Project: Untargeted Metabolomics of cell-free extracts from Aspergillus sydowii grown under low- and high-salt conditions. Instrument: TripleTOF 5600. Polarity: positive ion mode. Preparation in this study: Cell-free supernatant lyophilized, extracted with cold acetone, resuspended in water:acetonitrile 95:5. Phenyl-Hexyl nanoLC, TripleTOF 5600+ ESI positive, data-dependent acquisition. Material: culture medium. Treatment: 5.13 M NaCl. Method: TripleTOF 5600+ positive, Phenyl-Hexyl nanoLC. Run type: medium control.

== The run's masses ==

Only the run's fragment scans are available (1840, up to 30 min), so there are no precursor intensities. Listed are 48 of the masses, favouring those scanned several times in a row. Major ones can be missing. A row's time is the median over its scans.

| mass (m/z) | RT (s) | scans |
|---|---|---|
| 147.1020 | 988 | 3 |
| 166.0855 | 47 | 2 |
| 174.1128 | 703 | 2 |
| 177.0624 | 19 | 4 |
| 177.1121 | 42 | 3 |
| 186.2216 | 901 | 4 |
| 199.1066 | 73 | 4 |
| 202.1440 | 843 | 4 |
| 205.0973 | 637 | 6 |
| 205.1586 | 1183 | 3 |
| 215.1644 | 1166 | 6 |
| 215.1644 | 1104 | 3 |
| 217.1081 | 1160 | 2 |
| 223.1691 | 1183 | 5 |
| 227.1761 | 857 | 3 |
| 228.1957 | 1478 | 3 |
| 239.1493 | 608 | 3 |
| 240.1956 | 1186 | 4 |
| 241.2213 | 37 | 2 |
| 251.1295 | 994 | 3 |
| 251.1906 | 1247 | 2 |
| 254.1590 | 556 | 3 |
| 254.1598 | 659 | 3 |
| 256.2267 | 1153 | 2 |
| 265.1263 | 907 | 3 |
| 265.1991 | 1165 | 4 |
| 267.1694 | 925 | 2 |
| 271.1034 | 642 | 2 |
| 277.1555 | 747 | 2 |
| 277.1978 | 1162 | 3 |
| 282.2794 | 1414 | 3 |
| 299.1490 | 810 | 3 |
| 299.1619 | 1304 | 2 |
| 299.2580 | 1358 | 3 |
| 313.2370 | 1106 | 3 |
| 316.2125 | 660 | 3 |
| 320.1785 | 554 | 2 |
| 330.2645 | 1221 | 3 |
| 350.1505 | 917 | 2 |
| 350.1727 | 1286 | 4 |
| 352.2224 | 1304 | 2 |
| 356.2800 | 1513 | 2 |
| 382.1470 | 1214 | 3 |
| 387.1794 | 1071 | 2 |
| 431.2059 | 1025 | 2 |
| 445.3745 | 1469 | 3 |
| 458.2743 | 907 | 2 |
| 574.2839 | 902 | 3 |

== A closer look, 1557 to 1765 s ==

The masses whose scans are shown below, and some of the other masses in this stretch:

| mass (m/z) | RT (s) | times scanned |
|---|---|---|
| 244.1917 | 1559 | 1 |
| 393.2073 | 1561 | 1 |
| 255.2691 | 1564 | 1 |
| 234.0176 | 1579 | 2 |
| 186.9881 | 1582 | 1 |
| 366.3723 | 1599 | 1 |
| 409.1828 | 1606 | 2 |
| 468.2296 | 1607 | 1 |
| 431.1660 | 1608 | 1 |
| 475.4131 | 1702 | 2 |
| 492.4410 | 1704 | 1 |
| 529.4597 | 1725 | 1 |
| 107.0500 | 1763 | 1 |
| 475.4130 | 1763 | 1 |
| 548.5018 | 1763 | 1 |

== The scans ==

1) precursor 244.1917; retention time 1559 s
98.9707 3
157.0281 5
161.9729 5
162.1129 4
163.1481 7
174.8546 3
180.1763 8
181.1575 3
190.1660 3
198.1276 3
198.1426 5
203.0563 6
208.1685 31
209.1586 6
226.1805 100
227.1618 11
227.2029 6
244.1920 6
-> C13H26NO3+; most likely C13H25NO3 as [M+H]+. No structure assigned.
Fragment ions:
162.1129 = C7H16NO3+
163.1481 = C12H19+
180.1763 = C12H22N+
208.1685 = C13H22NO+
226.1805 = C13H24NO2+
244.1920 = precursor

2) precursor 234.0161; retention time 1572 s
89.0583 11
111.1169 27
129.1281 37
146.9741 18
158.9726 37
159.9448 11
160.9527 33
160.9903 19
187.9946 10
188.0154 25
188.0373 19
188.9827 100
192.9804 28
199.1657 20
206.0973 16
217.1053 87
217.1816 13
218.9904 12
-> No confident formula. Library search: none.

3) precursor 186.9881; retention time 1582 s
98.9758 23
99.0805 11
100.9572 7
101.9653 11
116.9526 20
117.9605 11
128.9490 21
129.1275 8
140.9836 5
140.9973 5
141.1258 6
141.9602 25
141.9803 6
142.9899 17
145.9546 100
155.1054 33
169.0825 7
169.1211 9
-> Likely inorganic or metal-containing ion.

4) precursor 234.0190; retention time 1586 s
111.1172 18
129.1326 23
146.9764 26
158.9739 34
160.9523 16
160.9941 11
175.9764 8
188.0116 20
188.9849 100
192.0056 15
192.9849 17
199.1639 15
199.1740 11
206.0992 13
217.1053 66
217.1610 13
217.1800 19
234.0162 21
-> Likely inorganic or metal-containing ion. This scan alone may not settle the call.

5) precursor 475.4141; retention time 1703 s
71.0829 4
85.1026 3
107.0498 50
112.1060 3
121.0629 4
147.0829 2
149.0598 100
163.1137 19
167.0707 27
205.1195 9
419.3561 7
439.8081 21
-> [M+H]+ of C31H54O3; a weak lead is octadecyl 3-(3-tert-butyl-4-hydroxyphenyl)propanoate, CCCCCCCCCCCCCCCCCCOC(=O)CCc1ccc(O)c(C(C)(C)C)c1 or something close to it.
Fragment ions:
107.0498 = C7H7O+
149.0598 = C9H9O2+
163.1137 = C11H15O+
167.0707 = C9H11O3+
419.3561 = C27H47O3+
Structure candidates for C31H54O3 [M+H]+, most likely first:
octadecyl 3-(3-tert-butyl-4-hydroxyphenyl)propanoate, CCCCCCCCCCCCCCCCCCOC(=O)CCc1ccc(O)c(C(C)(C)C)c1 43%
tetradecyl 3-(3,5-ditert-butyl-4-hydroxyphenyl)propanoate, CCCCCCCCCCCCCCOC(=O)CCc1cc(C(C)(C)C)c(O)c(C(C)(C)C)c1 4%
other 53%

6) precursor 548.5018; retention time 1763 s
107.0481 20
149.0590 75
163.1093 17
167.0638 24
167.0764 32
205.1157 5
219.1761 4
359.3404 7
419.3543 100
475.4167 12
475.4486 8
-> Likely Irganox 1076, CCCCCCCCCCCCCCCCCCOC(=O)CCc1cc(C(C)(C)C)c(O)c(C(C)(C)C)c1 or a close isomer (C35H62O3, [M+NH4]+). Class: Fatty Acyls.
Fragment ions:
107.0481 = C7H7O+
149.0590 = C9H9O2+
419.3543 = C27H47O3+
475.4167 = C31H55O3+
475.4486 = C32H59O2+

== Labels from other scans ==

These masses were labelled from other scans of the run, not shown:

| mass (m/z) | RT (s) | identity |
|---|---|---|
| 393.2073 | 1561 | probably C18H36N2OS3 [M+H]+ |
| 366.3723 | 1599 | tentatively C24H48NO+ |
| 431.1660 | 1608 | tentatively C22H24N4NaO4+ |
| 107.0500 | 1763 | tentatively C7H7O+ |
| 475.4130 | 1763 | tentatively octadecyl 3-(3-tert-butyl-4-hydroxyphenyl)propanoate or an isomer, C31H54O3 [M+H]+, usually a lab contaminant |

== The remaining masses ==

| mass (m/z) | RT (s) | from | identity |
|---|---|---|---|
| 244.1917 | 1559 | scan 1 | probably C13H25NO3 [M+H]+ |
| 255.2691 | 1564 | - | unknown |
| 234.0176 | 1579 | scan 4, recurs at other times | probably an inorganic or metal-containing ion (perhaps background, or a peak's tail) |
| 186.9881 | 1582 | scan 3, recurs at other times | probably an inorganic or metal-containing ion (perhaps background, or a peak's tail) |
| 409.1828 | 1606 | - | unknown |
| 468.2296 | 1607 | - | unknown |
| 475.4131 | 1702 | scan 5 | tentatively octadecyl 3-(3-tert-butyl-4-hydroxyphenyl)propanoate or an isomer, C31H54O3 [M+H]+, usually a lab contaminant |
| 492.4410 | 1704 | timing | probably [M+NH4]+ of the molecule that gives 475.4131 (C31H54O3), usually a lab contaminant |
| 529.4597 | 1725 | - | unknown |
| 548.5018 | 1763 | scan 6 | likely Irganox 1076 or an isomer, C35H62O3 [M+NH4]+, usually a lab contaminant |

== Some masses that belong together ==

- At 1702 s, 2 masses probably come from one molecule, tentatively octadecyl 3-(3-tert-butyl-4-hydroxyphenyl)propanoate or an isomer (C31H54O3), usually a lab contaminant: 475.4131 [M+H]+ and 492.4410 [M+NH4]+.